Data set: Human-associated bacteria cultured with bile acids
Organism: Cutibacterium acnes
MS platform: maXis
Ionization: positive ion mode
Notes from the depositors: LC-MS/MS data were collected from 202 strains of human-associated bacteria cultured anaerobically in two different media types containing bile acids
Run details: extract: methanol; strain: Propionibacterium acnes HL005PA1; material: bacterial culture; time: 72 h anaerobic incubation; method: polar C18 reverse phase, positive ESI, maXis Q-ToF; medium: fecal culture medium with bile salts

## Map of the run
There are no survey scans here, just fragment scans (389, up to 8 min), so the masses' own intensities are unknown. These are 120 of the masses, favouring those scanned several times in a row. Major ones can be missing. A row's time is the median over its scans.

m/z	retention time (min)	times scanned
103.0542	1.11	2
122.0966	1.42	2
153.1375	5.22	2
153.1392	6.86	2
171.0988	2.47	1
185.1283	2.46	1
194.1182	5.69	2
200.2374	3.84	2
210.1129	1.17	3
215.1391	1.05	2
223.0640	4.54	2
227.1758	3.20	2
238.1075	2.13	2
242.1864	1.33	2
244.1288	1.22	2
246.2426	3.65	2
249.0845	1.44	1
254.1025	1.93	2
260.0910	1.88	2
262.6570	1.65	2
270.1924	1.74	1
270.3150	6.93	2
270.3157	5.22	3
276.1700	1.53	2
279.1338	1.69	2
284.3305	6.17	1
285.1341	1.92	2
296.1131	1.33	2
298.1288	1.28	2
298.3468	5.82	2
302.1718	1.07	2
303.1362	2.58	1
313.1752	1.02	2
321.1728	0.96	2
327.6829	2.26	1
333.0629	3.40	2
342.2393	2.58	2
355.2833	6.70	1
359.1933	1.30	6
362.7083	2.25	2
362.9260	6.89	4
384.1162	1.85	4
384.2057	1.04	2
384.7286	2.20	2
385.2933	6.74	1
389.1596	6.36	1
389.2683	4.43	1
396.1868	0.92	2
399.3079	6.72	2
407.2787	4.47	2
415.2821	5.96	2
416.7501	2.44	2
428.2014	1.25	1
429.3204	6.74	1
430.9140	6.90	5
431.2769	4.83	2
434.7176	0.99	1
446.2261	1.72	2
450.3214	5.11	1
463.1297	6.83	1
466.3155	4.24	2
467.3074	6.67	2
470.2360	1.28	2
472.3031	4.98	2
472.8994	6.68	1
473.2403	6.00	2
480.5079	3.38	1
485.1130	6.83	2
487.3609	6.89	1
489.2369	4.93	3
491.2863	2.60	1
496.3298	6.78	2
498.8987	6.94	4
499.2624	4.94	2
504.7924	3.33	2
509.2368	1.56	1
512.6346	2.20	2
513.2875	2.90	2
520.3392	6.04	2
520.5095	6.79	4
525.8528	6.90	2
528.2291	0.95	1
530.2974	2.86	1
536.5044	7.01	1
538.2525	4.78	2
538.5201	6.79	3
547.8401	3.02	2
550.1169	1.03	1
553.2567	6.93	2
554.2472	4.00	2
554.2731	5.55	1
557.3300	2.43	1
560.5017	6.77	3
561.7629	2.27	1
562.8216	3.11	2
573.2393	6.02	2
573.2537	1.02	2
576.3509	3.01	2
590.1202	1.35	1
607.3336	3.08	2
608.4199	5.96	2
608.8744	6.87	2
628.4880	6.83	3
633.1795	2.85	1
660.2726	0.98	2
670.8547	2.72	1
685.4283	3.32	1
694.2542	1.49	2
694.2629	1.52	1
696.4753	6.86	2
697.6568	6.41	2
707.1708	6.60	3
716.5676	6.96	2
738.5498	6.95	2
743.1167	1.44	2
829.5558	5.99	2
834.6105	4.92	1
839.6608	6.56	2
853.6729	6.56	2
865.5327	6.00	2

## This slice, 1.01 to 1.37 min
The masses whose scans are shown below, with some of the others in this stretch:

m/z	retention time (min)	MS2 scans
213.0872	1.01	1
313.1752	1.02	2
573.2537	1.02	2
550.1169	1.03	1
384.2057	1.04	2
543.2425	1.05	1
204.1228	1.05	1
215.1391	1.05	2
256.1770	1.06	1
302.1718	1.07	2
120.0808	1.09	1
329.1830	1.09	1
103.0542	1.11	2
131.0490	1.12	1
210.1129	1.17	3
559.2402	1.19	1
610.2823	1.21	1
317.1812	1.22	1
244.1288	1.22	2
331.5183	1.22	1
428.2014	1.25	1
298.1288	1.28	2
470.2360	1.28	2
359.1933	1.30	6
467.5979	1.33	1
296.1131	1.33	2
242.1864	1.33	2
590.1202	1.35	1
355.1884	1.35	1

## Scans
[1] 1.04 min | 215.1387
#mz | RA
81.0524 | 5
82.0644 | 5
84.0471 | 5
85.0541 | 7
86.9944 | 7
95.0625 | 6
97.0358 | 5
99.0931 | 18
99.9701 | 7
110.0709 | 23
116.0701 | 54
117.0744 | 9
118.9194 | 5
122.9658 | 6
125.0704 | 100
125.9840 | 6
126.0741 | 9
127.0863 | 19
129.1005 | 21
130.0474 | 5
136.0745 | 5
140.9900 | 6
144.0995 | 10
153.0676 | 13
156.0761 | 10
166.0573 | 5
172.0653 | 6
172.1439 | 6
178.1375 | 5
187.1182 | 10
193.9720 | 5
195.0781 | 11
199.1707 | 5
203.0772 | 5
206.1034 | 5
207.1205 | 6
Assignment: Best ion formula, uncertain: C10H19N2O3+.

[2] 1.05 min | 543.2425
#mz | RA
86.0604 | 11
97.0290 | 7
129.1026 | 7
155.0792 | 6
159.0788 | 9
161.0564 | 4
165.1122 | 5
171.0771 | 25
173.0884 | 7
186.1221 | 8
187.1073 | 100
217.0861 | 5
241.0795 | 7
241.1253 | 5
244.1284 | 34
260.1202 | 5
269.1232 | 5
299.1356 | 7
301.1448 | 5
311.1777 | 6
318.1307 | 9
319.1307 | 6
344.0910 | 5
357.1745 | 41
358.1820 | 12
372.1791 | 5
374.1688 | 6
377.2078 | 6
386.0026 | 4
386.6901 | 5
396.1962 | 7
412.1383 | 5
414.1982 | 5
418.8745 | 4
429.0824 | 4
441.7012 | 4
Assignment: Likely formula C22H34N6O10 ([M+H]+, ion C22H35N6O10+). This scan alone may not settle the call.

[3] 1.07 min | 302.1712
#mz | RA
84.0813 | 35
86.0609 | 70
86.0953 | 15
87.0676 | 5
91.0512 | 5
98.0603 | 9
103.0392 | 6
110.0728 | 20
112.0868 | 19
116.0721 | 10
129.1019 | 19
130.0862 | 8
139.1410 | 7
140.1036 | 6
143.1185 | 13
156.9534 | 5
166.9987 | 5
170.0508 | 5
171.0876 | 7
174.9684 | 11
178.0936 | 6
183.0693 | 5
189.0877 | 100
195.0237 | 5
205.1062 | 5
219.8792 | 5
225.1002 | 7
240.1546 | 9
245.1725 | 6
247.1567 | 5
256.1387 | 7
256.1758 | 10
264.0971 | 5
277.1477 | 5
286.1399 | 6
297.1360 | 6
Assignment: Fragments: 189.0877 C7H13N2O4+, 112.0868 C5H10N3+, 86.0609 C4H8NO+, 84.0813 C5H10N+. Best ion formula, uncertain: C13H24N3O5+. Class: Carboxylic acids and derivatives.

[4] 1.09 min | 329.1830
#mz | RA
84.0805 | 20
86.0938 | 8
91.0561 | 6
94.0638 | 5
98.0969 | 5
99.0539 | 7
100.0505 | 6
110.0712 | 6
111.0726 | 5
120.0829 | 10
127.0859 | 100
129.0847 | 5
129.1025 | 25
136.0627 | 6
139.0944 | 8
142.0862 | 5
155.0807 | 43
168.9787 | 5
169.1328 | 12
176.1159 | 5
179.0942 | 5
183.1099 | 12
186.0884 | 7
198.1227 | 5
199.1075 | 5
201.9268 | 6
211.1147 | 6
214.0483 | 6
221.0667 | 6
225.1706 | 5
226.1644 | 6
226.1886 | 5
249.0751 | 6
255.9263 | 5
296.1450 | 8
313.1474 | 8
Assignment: Best ion formula, uncertain: C14H25N4O5+. This scan alone may not settle the call.

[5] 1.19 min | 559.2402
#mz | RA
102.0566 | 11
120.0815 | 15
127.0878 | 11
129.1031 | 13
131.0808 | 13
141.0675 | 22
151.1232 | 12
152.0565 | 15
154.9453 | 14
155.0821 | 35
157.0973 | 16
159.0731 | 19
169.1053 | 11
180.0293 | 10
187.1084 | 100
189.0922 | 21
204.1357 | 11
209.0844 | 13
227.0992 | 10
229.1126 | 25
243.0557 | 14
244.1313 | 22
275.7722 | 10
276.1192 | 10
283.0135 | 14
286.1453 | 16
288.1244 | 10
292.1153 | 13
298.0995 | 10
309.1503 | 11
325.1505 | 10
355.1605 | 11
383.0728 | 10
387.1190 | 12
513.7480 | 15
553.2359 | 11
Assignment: By mass alone: 151.1232 C9H15N2+, 131.0808 C5H11N2O2+, 129.1031 C6H13N2O+, 120.0815 C8H10N+.

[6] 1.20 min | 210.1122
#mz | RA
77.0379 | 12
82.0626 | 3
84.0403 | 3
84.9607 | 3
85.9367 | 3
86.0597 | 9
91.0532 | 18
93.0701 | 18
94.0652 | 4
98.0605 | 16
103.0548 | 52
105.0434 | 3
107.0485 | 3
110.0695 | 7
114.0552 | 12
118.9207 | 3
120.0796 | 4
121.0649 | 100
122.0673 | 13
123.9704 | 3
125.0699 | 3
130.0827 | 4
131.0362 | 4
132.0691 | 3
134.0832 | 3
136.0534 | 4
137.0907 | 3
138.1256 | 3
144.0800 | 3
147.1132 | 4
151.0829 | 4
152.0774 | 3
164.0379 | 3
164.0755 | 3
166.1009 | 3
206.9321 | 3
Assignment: Fragment formulas: 121.0649 C8H9O+, 103.0548 C8H7+. Likely formula C11H15NO3 ([M+H]+, ion C11H16NO3+).

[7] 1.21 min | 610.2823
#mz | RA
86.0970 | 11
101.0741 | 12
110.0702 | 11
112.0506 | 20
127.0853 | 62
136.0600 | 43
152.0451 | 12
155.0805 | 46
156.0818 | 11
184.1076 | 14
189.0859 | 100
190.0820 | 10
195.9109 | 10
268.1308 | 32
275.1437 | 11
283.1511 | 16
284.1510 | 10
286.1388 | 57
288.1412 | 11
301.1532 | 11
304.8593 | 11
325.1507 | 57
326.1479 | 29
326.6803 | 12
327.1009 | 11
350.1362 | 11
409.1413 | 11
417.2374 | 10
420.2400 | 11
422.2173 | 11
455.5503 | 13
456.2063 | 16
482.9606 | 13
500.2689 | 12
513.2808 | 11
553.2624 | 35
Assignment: Best ion formula, uncertain: C26H40N7O10+.
Structure candidates for C26H39N7O10 [M+H]+, most likely first: NCC(=O)N1CCCC1C(=O)N1CC(O)CC1C(=O)NCC(=O)N1CCCC1C(=O)N1CC(O)CC1C(=O)NCC(=O)O 0.23; none of these 0.77

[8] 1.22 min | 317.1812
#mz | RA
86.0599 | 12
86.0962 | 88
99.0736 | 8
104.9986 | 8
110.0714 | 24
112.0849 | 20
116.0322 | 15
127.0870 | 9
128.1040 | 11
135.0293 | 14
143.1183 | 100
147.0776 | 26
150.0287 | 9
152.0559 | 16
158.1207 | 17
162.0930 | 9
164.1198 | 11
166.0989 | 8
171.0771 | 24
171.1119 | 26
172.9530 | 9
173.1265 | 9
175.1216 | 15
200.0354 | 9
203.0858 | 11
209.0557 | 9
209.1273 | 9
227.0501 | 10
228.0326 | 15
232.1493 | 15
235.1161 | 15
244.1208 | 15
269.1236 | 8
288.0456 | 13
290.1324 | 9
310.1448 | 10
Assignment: Best ion formula, uncertain: C13H25N4O5+. This scan alone may not settle the call.
Structure candidates for C13H24N4O5 [M+H]+, most likely first: Gly-Leu-Gln, CC(C)CC(NC(=O)CN)C(=O)NC(CCC(N)=O)C(=O)O 0.09; Gly-Ile-Gln, CCC(C)C(NC(=O)CN)C(=O)NC(CCC(N)=O)C(=O)O 0.06; none of these 0.85

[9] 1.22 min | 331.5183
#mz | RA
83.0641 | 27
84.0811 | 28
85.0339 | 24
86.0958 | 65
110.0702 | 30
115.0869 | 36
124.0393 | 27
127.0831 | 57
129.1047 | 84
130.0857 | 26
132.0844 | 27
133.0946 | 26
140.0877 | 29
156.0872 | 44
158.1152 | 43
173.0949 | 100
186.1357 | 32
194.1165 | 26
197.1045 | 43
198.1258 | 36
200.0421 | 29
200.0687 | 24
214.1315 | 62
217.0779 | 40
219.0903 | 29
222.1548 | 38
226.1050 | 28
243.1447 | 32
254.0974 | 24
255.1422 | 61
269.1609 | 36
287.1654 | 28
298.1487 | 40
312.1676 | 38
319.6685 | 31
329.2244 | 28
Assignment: By mass alone: 115.0869 C5H11N2O+, 86.0958 C5H12N+, 84.0811 C5H10N+. Possible markers: 86.0958 (leucine or isoleucine immonium), 84.0811 (lysine or pipecolate immonium).

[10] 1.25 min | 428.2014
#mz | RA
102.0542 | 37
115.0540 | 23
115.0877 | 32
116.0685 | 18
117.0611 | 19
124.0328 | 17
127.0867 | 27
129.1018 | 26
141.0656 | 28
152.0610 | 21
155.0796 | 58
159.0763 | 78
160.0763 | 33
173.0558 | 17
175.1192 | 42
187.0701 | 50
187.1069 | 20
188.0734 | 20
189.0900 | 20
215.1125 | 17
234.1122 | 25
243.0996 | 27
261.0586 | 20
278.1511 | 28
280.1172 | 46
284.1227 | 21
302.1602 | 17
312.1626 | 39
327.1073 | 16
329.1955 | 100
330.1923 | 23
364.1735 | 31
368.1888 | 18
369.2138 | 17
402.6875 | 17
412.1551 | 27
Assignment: By mass alone: 159.0763 C6H11N2O3+, 141.0656 C6H9N2O2+, 115.0540 C9H7+, 102.0542 C4H8NO2+.

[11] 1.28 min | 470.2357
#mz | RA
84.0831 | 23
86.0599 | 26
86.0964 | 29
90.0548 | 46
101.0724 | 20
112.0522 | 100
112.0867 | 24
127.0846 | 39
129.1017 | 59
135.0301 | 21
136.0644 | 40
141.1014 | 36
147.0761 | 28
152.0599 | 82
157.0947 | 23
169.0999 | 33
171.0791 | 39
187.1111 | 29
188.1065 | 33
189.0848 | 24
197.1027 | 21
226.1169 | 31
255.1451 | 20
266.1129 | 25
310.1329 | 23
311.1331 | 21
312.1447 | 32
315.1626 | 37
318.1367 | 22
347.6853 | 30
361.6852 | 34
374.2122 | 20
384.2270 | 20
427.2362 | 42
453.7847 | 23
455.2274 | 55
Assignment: By mass alone: 147.0761 C5H11N2O3+, 112.0867 C5H10N3+, 90.0548 C3H8NO2+, 86.0964 C5H12N+, 86.0599 C4H8NO+. Possible markers: 86.0964 (leucine or isoleucine immonium).

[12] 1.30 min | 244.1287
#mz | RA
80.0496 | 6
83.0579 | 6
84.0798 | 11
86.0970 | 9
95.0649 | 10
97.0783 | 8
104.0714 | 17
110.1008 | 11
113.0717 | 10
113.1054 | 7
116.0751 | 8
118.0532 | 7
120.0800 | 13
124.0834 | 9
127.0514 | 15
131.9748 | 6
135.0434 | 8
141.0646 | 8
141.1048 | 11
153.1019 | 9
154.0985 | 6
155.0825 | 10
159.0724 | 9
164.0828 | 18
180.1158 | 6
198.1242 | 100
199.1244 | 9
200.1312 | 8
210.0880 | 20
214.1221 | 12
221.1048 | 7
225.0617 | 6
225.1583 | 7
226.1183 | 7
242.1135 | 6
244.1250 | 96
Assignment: Precursor loses CH2O2 to 198.1242. By mass alone: 120.0800 C8H10N+, 113.0717 C5H9N2O+, 104.0714 C4H10NO2+, 86.0970 C5H12N+, 84.0798 C5H10N+. Candidate ion formulas, none certain: C10H18N3O4+, score 0.88. Top candidate: [M+H]+ of C10H17N3O4.

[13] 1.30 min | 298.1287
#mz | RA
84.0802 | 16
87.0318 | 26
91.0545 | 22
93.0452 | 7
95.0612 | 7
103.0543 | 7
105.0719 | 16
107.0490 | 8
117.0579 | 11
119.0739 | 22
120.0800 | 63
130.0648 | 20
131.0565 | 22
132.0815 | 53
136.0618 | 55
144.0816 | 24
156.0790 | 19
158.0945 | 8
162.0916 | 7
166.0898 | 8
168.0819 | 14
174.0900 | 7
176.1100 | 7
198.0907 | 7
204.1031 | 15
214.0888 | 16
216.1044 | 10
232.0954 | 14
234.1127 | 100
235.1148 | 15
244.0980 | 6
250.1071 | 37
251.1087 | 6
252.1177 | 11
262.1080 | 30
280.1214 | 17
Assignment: Precursor loses 2 H2O to 262.1080, CH2O2 + H2O to 234.1127. Likely formula C14H19NO6 ([M+H]+, ion C14H20NO6+).
Structure candidates for C14H19NO6 [M+H]+, most likely first: O=C(O)C(Cc1ccccc1)NCC1(O)OCC(O)C1O 0.38; O=CC(O)C(O)C(O)CNC(Cc1ccccc1)C(=O)O (in silico) 0.03; none of these 0.59

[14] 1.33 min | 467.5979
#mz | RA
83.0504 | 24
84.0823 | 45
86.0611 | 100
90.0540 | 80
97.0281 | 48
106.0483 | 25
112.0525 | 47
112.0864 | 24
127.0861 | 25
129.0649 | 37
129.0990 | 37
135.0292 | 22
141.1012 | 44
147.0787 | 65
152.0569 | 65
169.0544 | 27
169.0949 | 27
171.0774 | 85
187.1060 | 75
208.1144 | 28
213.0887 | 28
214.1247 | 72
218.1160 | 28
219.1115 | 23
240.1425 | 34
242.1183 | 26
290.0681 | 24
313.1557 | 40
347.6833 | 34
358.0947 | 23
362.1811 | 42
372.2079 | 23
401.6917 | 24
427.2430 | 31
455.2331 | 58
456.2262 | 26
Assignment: By mass alone: 129.0649 C5H9N2O2+, 112.0864 C5H10N3+, 90.0540 C3H8NO2+.

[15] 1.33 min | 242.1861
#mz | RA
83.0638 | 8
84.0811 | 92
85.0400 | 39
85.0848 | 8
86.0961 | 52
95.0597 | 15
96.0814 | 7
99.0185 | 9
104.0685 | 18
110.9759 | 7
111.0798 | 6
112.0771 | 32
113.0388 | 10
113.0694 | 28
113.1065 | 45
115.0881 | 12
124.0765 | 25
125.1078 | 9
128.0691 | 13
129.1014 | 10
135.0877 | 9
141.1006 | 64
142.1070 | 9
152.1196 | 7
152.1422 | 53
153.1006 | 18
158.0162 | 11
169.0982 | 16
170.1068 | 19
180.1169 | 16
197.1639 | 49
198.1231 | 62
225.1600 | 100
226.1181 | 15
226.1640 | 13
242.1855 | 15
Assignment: Precursor loses NH3 to 225.1600, CH3NO to 197.1639. Peaks explained: 225.1600 C12H21N2O2+, 84.0811 C5H10N+. Best ion formula, uncertain: C12H24N3O2+.
Structure candidates for C12H23N3O2 [M+H]+, most likely first: 3-(4-aminobutyl)-6-(2-methylpropyl)piperazine-2,5-dione, CC(C)CC1NC(=O)C(CCCCN)NC1=O 0.32; 3-(4-aminobutyl)-6-[(2S)-butan-2-yl]piperazine-2,5-dione, CCC(C)C1NC(=O)C(CCCCN)NC1=O (in silico) 0.05; none of these 0.63

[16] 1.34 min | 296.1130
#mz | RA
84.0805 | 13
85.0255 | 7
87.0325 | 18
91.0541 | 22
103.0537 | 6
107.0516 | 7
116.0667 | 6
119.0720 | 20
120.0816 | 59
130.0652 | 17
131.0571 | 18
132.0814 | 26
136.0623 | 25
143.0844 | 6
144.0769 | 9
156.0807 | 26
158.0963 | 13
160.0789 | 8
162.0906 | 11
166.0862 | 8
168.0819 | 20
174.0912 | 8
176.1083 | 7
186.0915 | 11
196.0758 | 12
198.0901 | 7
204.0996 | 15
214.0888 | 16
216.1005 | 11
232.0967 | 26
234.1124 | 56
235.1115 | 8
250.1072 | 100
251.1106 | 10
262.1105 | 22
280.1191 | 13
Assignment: Precursor loses CH2O2 to 250.1072, CH2O2 + H2O to 232.0967, C6H8O6 to 120.0816. [M+H]+ of C14H17NO6; a weak lead is 2-[[(1R)-1-carboxy-2-phenylethyl]amino]pentanedioic acid, O=C(O)CCC(NC(Cc1ccccc1)C(=O)O)C(=O)O or something close to it. Class: Carboxylic acids and derivatives.
Structure candidates for C14H17NO6 [M+H]+, most likely first: 2-[[(1R)-1-carboxy-2-phenylethyl]amino]pentanedioic acid, O=C(O)CCC(NC(Cc1ccccc1)C(=O)O)C(=O)O 0.20; none of these 0.80

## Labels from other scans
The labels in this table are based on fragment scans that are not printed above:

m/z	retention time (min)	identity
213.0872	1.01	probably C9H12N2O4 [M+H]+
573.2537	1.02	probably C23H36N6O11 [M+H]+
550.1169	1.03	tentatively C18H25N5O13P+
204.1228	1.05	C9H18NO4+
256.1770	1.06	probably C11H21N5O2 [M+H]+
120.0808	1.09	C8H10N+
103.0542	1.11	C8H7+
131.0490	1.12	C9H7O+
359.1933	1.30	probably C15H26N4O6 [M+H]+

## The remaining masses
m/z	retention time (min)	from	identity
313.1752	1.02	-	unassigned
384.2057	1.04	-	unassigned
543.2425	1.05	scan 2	probably C22H34N6O10 [M+H]+
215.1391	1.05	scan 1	tentatively C10H19N2O3+
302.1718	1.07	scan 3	tentatively C13H24N3O5+
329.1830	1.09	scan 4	tentatively C14H25N4O5+
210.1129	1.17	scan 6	probably C11H15NO3 [M+H]+
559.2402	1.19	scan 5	unassigned
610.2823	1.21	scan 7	tentatively C26H40N7O10+
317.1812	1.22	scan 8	tentatively C13H25N4O5+
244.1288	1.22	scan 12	unassigned
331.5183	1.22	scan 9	unassigned
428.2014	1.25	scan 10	unassigned
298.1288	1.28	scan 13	probably C14H19NO6 [M+H]+
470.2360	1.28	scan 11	unassigned
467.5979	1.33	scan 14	unassigned
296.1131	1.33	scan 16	tentatively 2-[[(1R)-1-carboxy-2-phenylethyl]amino]pentanedioic acid or an isomer, C14H17NO6 [M+H]+
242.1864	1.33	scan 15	tentatively C12H24N3O2+
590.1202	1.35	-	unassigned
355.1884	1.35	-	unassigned